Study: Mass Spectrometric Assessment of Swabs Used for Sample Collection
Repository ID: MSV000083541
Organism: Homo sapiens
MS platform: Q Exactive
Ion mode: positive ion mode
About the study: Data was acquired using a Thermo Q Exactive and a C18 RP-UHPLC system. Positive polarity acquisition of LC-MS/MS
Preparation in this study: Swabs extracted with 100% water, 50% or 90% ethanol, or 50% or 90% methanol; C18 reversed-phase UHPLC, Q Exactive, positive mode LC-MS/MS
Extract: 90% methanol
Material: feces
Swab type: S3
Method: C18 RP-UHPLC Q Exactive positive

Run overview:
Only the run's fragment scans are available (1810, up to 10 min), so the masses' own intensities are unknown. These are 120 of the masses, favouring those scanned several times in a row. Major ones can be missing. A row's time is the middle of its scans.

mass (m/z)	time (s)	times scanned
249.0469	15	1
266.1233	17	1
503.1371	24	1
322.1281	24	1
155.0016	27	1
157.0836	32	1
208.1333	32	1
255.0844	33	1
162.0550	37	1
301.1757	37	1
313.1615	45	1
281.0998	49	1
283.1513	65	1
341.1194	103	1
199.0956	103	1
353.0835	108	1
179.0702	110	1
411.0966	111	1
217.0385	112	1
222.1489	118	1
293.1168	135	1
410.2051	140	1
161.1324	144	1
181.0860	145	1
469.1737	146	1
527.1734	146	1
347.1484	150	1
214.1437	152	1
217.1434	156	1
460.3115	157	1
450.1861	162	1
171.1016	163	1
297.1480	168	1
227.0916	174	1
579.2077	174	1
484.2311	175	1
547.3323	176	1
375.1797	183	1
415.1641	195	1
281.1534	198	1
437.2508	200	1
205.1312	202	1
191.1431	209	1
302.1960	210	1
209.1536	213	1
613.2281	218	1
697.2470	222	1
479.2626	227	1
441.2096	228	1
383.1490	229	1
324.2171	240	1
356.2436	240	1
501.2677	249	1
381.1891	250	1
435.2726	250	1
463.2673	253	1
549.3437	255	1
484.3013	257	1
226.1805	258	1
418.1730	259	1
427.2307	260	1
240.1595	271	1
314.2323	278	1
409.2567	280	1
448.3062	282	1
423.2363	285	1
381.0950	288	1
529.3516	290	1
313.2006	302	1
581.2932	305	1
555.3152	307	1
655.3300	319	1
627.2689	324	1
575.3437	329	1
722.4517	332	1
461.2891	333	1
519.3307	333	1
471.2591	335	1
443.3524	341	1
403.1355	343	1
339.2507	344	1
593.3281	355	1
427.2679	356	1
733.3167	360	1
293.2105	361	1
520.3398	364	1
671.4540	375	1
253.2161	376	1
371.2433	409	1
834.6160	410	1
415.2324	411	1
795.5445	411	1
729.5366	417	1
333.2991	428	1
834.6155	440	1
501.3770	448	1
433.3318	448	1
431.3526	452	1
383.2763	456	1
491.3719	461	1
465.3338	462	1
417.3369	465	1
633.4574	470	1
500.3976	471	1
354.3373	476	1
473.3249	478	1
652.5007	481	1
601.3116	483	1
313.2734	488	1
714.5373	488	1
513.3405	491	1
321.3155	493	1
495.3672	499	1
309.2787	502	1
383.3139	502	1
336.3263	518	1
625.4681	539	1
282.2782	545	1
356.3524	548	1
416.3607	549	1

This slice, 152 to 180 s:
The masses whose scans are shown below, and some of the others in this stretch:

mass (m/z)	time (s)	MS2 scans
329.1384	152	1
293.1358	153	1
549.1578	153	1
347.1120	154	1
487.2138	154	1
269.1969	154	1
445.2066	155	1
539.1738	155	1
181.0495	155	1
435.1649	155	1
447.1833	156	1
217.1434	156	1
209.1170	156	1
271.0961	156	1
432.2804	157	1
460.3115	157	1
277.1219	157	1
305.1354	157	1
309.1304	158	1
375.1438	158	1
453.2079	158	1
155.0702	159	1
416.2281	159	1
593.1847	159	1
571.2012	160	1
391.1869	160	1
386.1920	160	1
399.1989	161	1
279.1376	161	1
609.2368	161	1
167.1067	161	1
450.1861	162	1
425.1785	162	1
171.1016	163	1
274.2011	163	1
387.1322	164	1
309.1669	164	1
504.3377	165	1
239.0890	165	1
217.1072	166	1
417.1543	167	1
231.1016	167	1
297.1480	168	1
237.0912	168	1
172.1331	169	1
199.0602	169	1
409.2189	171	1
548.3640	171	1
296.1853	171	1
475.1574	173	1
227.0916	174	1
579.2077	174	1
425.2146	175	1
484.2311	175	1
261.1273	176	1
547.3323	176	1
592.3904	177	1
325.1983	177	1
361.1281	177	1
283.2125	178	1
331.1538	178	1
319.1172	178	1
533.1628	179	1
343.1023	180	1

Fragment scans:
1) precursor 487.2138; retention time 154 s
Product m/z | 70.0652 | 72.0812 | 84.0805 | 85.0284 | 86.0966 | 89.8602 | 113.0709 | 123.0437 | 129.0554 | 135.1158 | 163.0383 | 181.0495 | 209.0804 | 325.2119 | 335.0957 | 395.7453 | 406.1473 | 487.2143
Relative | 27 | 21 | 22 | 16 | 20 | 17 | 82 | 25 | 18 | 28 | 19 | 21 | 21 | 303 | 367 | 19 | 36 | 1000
Ion formula probably C21H36NaO11+. This scan alone may not settle the call.

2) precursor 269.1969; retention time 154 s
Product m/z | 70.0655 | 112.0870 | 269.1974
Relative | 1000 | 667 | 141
Ion formula probably C13H25N4O2+. (p = 0.71).
Assigned peaks: 70.0655 = C4H8N+; 112.0870 = C5H10N3+; 269.1974 = C13H25N4O2+ (precursor)

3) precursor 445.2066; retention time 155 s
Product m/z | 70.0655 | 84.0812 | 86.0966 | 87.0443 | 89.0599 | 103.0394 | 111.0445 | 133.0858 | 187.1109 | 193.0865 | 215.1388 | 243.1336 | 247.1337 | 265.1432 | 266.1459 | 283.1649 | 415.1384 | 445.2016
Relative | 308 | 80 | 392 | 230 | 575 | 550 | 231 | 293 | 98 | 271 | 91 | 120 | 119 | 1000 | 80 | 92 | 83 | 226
Losses from the precursor: C6H12O6 to 265.1432. Low-mass fragments fit 111.0445 C6H7O2+, 103.0394 C4H7O3+, 89.0599 C4H9O2+, 87.0443 C4H7O2+, 86.0966 C5H12N+, 84.0812 C5H10N+, 70.0655 C4H8N+. Possible markers: 89.0599 (polyethylene glycol unit), 86.0966 (leucine or isoleucine immonium), 70.0655 (proline immonium). No confident formula. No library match.

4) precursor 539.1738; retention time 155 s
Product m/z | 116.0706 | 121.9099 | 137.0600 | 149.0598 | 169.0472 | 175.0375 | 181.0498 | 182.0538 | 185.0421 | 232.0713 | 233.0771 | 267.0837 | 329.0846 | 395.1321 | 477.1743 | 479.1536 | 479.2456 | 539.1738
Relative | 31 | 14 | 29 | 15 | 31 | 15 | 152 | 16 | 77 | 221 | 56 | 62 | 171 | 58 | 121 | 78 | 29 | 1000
Ion C23H32NaO13+, likely [M+Na]+ of C23H32O13; structure open. (p = 0.95). Class: Saccharolipids.
Chance of each structure for C23H32O13 [M+Na]+: 44% COc1cc(C=CCO)cc(OC)c1OC1OC(COC(=O)CC(C)(O)CC(=O)O)C(O)C(O)C1O; 5% COC(=O)CCc1ccc(OC)cc1OC1OC(COC(=O)CC(C)(O)CC(=O)O)C(O)C(O)C1O; 51% none of these
Assigned peaks: 137.0600 = C8H9O2+; 149.0598 = C9H9O2+; 169.0472 = C6H10NaO4+; 175.0375 = C8H8NaO3+; 181.0498 = C9H9O4+; 185.0421 = C6H10NaO5+; 232.0713 = C11H13NaO4+•; 267.0837 = C11H16NaO6+; 329.0846 = C12H18NaO9+; 395.1321 = C17H24NaO9+; 477.1743 = C22H30NaO10+; 479.1536 = C21H28NaO11+; 539.1738 = C23H32NaO13+ (precursor)

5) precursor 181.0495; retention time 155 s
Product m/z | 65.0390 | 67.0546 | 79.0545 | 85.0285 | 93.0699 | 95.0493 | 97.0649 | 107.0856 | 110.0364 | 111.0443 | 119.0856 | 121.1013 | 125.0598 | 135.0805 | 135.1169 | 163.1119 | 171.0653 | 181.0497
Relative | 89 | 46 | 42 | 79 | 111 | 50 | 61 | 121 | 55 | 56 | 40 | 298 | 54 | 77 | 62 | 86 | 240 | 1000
Composition C9H9O4+; not identified further. May be an in-source fragment.

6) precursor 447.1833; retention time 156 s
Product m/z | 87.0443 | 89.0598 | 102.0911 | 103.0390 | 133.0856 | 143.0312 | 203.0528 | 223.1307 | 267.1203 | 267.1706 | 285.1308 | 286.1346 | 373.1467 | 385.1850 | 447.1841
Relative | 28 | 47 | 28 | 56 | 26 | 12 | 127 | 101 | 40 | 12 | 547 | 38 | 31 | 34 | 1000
Ion C18H32NaO11+, likely [M+Na]+ of C18H32O11; structure open. (p = 0.99).
Assigned peaks: 87.0443 = C4H7O2+; 89.0598 = C4H9O2+; 103.0390 = C4H7O3+; 203.0528 = C6H12NaO6+; 223.1307 = C11H20NaO3+; 267.1203 = C12H20NaO5+; 285.1308 = C12H22NaO6+; 373.1467 = C15H26NaO9+; 385.1850 = C17H30NaO8+; 447.1841 = C18H32NaO11+ (precursor)

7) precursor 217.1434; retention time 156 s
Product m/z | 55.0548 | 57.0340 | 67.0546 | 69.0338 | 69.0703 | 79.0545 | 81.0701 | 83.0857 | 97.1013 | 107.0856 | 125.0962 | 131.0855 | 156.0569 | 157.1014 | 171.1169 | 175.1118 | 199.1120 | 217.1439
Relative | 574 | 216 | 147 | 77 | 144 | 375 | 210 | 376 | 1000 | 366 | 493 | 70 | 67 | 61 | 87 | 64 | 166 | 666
A weak lead: MG 8:0;O, C11H22O5, [M+H-H2O]+. (p = 0.76).
Assigned peaks: 55.0548 = C4H7+; 57.0340 = C3H5O+; 67.0546 = C5H7+; 69.0338 = C4H5O+; 69.0703 = C5H9+; 79.0545 = C6H7+; 81.0701 = C6H9+; 83.0857 = C6H11+; 97.1013 = C7H13+; 107.0856 = C8H11+; 131.0855 = C10H11+; 217.1439 = C11H21O4+ (precursor)

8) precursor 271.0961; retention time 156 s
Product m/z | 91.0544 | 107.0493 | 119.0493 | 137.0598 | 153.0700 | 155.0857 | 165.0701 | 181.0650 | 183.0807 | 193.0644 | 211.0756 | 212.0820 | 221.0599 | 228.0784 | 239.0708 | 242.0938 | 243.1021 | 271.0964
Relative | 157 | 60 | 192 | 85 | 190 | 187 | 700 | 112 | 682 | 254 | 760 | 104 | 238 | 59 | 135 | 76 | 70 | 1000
[M+H]+ of C16H14O4; a weak lead is COc1cc(C=Cc2ccc(O)c(C=O)c2)ccc1O or something close to it. (p = 0.50).
Chance of each structure for C16H14O4 [M+H]+: 12% COc1cc(C=Cc2ccc(O)c(C=O)c2)ccc1O; 5% COc1cc(C=Cc2ccc(O)cc2)cc(C=O)c1O (in silico); 83% none of these
Assigned peaks: 91.0544 = C7H7+; 107.0493 = C7H7O+; 119.0493 = C8H7O+; 137.0598 = C8H9O2+; 153.0700 = C12H9+; 155.0857 = C12H11+; 165.0701 = C13H9+; 181.0650 = C13H9O+; 183.0807 = C13H11O+; 193.0644 = C14H9O+; 211.0756 = C14H11O2+; 221.0599 = C15H9O2+; 239.0708 = C15H11O3+; 243.1021 = C15H15O3+; 271.0964 = C16H15O4+ (precursor)

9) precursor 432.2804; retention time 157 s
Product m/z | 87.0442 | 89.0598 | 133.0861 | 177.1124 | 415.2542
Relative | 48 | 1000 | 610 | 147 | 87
[M+NH4]+ of C18H38O10, probably Nonaethylene glycol, OCCOCCOCCOCCOCCOCCOCCOCCOCCO. (p = 0.88).
Chance of each structure for C18H38O10 [M+NH4]+: 88% Nonaethylene glycol, OCCOCCOCCOCCOCCOCCOCCOCCOCCO; 12% none of these
Assigned peaks: 87.0442 = C4H7O2+; 89.0598 = C4H9O2+ from *CCOCCO; 177.1124 = C8H17O4+ from *CCOCCOCCOCCO; 415.2542 = C18H39O10+

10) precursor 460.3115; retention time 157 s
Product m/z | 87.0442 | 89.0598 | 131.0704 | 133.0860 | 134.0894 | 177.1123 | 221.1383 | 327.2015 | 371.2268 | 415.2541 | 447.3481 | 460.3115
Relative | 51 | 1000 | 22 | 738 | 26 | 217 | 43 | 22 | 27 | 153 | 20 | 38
[M+NH4]+ of C20H42O10; best candidate, uncertain: PEG-10EO, CCOCCOCCOCCOCCOCCOCCOCCOCCOCCO. (p = 0.55).
Chance of each structure for C20H42O10 [M+NH4]+: 55% PEG-10EO, CCOCCOCCOCCOCCOCCOCCOCCOCCOCCO; 45% none of these
Assigned peaks: 87.0442 = C4H7O2+; 89.0598 = C4H9O2+; 177.1123 = C8H17O4+; 221.1383 = C10H21O5+; 415.2541 = C18H39O10+; 460.3115 = C20H46NO10+ (precursor)

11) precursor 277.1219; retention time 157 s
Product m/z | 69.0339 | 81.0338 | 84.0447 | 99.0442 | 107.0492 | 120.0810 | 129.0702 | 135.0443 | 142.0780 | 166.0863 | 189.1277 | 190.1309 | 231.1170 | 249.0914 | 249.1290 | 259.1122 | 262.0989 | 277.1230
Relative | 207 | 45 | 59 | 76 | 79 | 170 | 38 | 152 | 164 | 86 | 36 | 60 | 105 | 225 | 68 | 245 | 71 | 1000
Losses from the precursor: H2O to 259.1122, C2H4 to 249.0914, CH2O2 to 231.1170. Low-mass fragments fit 129.0702 C10H9+, 120.0810 C8H10N+, 107.0492 C7H7O+, 99.0442 C5H7O2+, 84.0447 C4H6NO+, 81.0338 C5H5O+, 69.0339 C4H5O+. Possible markers: 120.0810 (phenylalanine immonium), 84.0447 (glutamate or glutamine fragment). Ranked ion formulas (unconfirmed): C11H21N2O4S+ 0.44. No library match.

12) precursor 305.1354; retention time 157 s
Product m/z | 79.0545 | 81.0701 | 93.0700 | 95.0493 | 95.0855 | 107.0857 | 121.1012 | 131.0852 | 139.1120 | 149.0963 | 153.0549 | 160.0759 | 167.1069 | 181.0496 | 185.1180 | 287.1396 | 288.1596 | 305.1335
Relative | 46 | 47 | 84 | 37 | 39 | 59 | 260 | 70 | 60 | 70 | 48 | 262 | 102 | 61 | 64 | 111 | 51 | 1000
Low-mass fragments fit 153.0549 C8H9O3+, 149.0963 C10H13O+, 139.1120 C9H15O+, 131.0852 C10H11+, 107.0857 C8H11+, 95.0855 C7H11+, 95.0493 C6H7O+, 93.0700 C7H9+, 81.0701 C6H9+, 79.0545 C6H7+. No confident formula. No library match.

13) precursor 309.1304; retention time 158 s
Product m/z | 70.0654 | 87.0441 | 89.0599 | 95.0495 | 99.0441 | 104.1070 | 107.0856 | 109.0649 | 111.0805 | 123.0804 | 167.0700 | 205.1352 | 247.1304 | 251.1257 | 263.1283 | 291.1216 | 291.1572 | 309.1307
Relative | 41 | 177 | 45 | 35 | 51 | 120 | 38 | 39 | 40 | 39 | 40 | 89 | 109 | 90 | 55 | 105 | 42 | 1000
Low-mass fragments fit 123.0804 C8H11O+, 111.0805 C7H11O+, 109.0649 C7H9O+, 107.0856 C8H11+, 104.1070 C5H14NO+, 99.0441 C5H7O2+, 95.0495 C6H7O+, 89.0599 C4H9O2+, 87.0441 C4H7O2+, 70.0654 C4H8N+. Possible markers: 104.1070 (choline), 89.0599 (polyethylene glycol unit), 70.0654 (proline immonium). No confident formula. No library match.

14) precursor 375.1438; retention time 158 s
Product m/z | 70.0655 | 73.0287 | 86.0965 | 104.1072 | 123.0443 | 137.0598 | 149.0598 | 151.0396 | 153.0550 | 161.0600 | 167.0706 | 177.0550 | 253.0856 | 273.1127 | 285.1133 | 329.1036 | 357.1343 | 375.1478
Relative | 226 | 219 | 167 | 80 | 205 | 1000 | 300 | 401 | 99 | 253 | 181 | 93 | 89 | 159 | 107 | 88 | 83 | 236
Low-mass fragments fit 153.0550 C8H9O3+, 123.0443 C7H7O2+, 104.1072 C5H14NO+, 86.0965 C5H12N+, 73.0287 C3H5O2+, 70.0655 C4H8N+. Possible markers: 86.0965 (leucine or isoleucine immonium), 70.0655 (proline immonium). Ranked ion formulas (unconfirmed): C21H19N4O3+ 0.08. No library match.

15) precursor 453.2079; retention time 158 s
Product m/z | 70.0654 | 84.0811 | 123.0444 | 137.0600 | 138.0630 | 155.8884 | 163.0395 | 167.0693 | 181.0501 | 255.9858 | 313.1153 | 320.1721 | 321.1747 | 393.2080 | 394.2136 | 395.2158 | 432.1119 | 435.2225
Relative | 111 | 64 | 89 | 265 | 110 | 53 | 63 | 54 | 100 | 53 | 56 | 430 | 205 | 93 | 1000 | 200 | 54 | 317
Comes out with scan 9, and together they fit one molecule, C18H38O10, as [M+NH4]+ there and [M+K]+ here. Going by this scan only: Low-mass fragments fit 123.0444 C7H7O2+, 84.0811 C5H10N+, 70.0654 C4H8N+. No confident formula. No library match.

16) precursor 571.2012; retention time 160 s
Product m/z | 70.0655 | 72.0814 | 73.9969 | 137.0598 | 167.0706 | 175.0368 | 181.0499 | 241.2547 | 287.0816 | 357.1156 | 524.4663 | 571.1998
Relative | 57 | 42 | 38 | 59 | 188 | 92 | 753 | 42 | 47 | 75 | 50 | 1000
Ion C24H36NaO14+, likely [M+Na]+ of C24H36O14; structure open. This scan alone may not settle the call. (p = 0.73).
Assigned peaks: 137.0598 = C8H9O2+; 167.0706 = C9H11O3+; 175.0368 = C8H8NaO3+; 181.0499 = C9H9O4+; 357.1156 = C14H22NaO9+; 571.1998 = C24H36NaO14+ (precursor)

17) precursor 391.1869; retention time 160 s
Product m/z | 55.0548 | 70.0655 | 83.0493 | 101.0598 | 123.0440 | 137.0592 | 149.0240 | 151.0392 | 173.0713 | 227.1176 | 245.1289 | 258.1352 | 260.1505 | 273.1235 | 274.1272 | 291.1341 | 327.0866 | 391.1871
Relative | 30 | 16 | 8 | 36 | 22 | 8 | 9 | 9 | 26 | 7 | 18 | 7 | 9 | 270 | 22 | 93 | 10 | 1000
Low-mass fragments fit 123.0440 C7H7O2+, 101.0598 C5H9O2+, 70.0655 C4H8N+, 55.0548 C4H7+. Ranked ion formulas (unconfirmed): C20H27N2O6+ 0.20. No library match.

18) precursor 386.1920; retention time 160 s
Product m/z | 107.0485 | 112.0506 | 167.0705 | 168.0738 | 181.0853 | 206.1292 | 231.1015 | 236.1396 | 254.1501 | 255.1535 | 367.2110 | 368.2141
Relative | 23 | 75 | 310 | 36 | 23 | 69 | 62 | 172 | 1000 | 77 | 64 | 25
Ion C17H28N3O7+, likely [M+H]+ of C17H27N3O7; structure open. (p = 0.96).
Assigned peaks: 112.0506 = C4H6N3O+; 167.0705 = C9H11O3+; 206.1292 = C11H16N3O+; 231.1015 = C14H15O3+; 236.1396 = C12H18N3O2+; 254.1501 = C12H20N3O3+

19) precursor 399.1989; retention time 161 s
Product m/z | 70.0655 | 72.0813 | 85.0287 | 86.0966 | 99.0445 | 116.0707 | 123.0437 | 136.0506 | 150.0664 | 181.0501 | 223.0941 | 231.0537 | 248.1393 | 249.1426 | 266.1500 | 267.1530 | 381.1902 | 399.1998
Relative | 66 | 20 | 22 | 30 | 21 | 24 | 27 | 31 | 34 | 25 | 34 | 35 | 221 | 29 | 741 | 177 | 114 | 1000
Ion formula probably C18H32NaO8+. (p = 0.63).
Assigned peaks: 223.0941 = C10H16NaO4+; 381.1902 = C18H30NaO7+; 399.1998 = C18H32NaO8+ (precursor)

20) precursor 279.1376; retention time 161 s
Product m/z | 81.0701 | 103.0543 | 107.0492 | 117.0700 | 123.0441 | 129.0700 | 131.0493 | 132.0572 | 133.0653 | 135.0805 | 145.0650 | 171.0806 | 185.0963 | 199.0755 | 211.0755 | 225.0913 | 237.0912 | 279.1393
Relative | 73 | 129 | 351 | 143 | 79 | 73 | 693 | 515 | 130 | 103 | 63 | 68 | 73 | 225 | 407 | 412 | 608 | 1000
Ion C19H19O2+, likely [M+H]+ of C19H18O2; structure open. (p = 0.80).
Chance of each structure: 26% Oc1ccc2cc1Oc1ccc(cc1)CCC=CC=CC2 as [M+H]+; 4% Oc1ccc2cc1Oc1ccc(cc1)CCC=CC(O)CC2 as [M+H-H2O]+; 70% none of these
Assigned peaks: 81.0701 = C6H9+; 103.0543 = C8H7+; 107.0492 = C7H7O+; 117.0700 = C9H9+; 123.0441 = C7H7O2+; 129.0700 = C10H9+; 131.0493 = C9H7O+; 132.0572 = C9H8O+•; 133.0653 = C9H9O+; 135.0805 = C9H11O+; 145.0650 = C10H9O+; 171.0806 = C12H11O+; 185.0963 = C13H13O+; 199.0755 = C13H11O2+; 211.0755 = C14H11O2+; 225.0913 = C15H13O2+; 237.0912 = C16H13O2+; 279.1393 = C19H19O2+ (precursor)

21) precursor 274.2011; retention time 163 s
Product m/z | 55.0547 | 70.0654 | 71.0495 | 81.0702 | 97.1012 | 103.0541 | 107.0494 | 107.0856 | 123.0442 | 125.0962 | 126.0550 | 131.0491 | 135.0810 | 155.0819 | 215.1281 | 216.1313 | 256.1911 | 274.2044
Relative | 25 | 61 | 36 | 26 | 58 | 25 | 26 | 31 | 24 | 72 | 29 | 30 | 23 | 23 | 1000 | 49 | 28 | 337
Ion C14H28NO4+, likely [M]+ of C14H28NO4; structure open. (p = 0.94).
Chance of each structure for C14H28NO4 [M]+: 20% 2-(8-carboxyoctanoyloxy)ethyl-trimethylazanium, C[N+](C)(C)CCOC(=O)CCCCCCCC(=O)O (in silico); 80% none of these
Assigned peaks: 70.0654 = C4H8N+; 97.1012 = C7H13+; 215.1281 = C11H19O4+; 274.2044 = C14H28NO4+ (precursor)

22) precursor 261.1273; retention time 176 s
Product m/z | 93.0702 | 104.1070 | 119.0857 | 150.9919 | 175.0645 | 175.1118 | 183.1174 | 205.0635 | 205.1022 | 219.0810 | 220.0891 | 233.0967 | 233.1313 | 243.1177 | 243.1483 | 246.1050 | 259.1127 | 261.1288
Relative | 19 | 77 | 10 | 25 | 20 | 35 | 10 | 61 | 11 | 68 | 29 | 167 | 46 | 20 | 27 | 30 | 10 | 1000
Composition C19H17O+; not identified further. (p = 0.93).
Assigned peaks: 93.0702 = C7H9+; 119.0857 = C9H11+; 205.1022 = C16H13+; 219.0810 = C16H11O+; 220.0891 = C16H12O+•; 233.0967 = C17H13O+; 243.1177 = C19H15+; 246.1050 = C18H14O+•; 261.1288 = C19H17O+ (precursor)

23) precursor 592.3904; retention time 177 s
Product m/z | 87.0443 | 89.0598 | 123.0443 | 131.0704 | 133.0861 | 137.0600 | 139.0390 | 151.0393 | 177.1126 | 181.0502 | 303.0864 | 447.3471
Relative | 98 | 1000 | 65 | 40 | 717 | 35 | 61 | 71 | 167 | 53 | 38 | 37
Ion C26H58NO13+, likely [M+NH4]+ of C26H54O13; structure open. (p = 0.75). Class: Organooxygen compounds.
Chance of each structure for C26H54O13 [M+NH4]+: 43% CCOCCOCCOCCOCCOCCOCCOCCOCCOCCOCCOCCOCCO; 5% OCCOCCOCCOCCOCCOCCCCOCCOCCOCCOCCOCCOCCO; 52% none of these
Assigned peaks: 87.0443 = C4H7O2+; 89.0598 = C4H9O2+; 123.0443 = C7H7O2+; 131.0704 = C6H11O3+; 139.0390 = C7H7O3+; 151.0393 = C8H7O3+; 177.1126 = C8H17O4+; 181.0502 = C9H9O4+

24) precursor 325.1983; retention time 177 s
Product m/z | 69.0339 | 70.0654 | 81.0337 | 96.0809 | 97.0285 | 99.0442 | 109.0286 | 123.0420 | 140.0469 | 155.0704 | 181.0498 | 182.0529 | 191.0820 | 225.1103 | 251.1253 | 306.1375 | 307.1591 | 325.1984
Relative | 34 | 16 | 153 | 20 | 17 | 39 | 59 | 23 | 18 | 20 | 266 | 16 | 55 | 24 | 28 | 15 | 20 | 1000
Low-mass fragments fit 109.0286 C6H5O2+, 99.0442 C5H7O2+, 97.0285 C5H5O2+, 96.0809 C6H10N+, 81.0337 C5H5O+, 70.0654 C4H8N+, 69.0339 C4H5O+. No confident formula. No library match.

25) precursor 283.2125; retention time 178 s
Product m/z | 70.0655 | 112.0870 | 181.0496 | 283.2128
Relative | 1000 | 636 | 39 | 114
Low-mass fragments fit 112.0870 C5H10N3+, 70.0655 C4H8N+. Possible markers: 70.0655 (proline immonium). Ranked ion formulas (unconfirmed): C14H27N4O2+ 0.46. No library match.

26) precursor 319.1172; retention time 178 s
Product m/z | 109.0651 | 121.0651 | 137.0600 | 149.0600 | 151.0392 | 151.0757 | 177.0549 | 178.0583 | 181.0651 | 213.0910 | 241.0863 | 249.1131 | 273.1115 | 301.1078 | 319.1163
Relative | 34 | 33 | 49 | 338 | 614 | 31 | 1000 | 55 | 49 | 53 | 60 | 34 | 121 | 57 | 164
Ion C17H19O6+, likely [M+H]+ of C17H18O6; structure open. (p = 0.99).
Chance of each structure for C17H18O6 [M+H]+: 41% COc1cc(C(=O)C(CO)c2ccc(O)c(OC)c2)ccc1O; 18% Erone, COc1cc(C(=O)C(CO)Oc2ccccc2OC)ccc1O; 7% COc1ccc(C(=O)C(O)Cc2ccc(O)c(OC)c2)c(O)c1; 4% COc1ccc(O)c(C(=O)C(CO)c2ccc(OC)c(O)c2)c1; 30% none of these
Assigned peaks: 137.0600 = C8H9O2+; 149.0600 = C9H9O2+; 151.0392 = C8H7O3+; 177.0549 = C10H9O3+; 181.0651 = C13H9O+; 213.0910 = C14H13O2+; 241.0863 = C15H13O3+; 273.1115 = C16H17O4+; 301.1078 = C17H17O5+; 319.1163 = C17H19O6+ (precursor)

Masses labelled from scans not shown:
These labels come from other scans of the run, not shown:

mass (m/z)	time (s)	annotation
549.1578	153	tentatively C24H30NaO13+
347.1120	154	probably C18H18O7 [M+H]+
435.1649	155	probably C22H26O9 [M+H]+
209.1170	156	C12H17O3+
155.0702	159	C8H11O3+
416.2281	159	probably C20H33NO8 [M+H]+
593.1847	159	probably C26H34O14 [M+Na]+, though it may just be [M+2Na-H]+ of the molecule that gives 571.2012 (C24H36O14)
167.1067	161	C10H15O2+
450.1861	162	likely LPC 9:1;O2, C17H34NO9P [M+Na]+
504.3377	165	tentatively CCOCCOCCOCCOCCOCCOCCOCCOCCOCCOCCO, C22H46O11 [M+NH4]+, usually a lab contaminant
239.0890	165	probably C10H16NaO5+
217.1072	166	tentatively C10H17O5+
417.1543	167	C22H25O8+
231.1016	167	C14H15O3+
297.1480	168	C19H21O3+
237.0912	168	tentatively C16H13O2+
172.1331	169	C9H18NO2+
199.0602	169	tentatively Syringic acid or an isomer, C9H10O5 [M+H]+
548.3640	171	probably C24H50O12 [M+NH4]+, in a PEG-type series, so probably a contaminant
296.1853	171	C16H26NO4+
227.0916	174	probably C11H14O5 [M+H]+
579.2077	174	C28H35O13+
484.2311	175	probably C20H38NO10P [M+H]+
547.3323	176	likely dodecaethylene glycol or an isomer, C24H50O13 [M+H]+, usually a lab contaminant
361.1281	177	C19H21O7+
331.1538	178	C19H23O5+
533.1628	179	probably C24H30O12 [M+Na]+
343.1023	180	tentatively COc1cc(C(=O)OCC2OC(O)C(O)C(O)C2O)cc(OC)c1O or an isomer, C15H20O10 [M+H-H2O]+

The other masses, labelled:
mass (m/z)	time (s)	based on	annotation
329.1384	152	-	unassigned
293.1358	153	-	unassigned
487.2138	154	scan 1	tentatively C21H36NaO11+
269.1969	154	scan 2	tentatively C13H25N4O2+
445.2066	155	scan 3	unassigned
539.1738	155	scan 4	probably C23H32O13 [M+Na]+
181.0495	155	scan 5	probably C9H9O4+
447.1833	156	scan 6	probably C18H32O11 [M+Na]+
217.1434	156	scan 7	tentatively MG 8:0;O, C11H22O5 [M+H-H2O]+
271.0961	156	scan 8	tentatively COc1cc(C=Cc2ccc(O)c(C=O)c2)ccc1O or an isomer, C16H14O4 [M+H]+
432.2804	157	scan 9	likely Nonaethylene glycol, C18H38O10 [M+NH4]+, usually a lab contaminant
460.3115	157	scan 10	tentatively PEG-10EO, C20H42O10 [M+NH4]+, usually a lab contaminant
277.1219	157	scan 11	unassigned
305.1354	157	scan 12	unassigned
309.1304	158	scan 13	unassigned
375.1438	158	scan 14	unassigned
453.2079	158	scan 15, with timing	probably [M+K]+ of the molecule that gives 432.2804 (likely Nonaethylene glycol), usually a lab contaminant
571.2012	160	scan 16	probably C24H36O14 [M+Na]+
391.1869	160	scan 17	unassigned
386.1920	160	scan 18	probably C17H27N3O7 [M+H]+
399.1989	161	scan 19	tentatively C18H32NaO8+
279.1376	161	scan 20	probably C19H18O2 [M+H]+
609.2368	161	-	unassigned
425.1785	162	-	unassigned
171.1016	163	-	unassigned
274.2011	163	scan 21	probably C14H28NO4 [M]+
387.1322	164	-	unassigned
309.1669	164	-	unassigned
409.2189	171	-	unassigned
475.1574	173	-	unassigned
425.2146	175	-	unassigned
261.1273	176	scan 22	C19H17O+
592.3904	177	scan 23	probably C26H54O13 [M+NH4]+, in a PEG-type series, so probably a contaminant
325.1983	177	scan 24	unassigned
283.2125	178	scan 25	unassigned
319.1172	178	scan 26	probably C17H18O6 [M+H]+

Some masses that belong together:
- At 157 s, 2 masses probably come from one molecule, likely Nonaethylene glycol (C18H38O10), usually a lab contaminant: 432.2804 [M+NH4]+ and 453.2079 [M+K]+.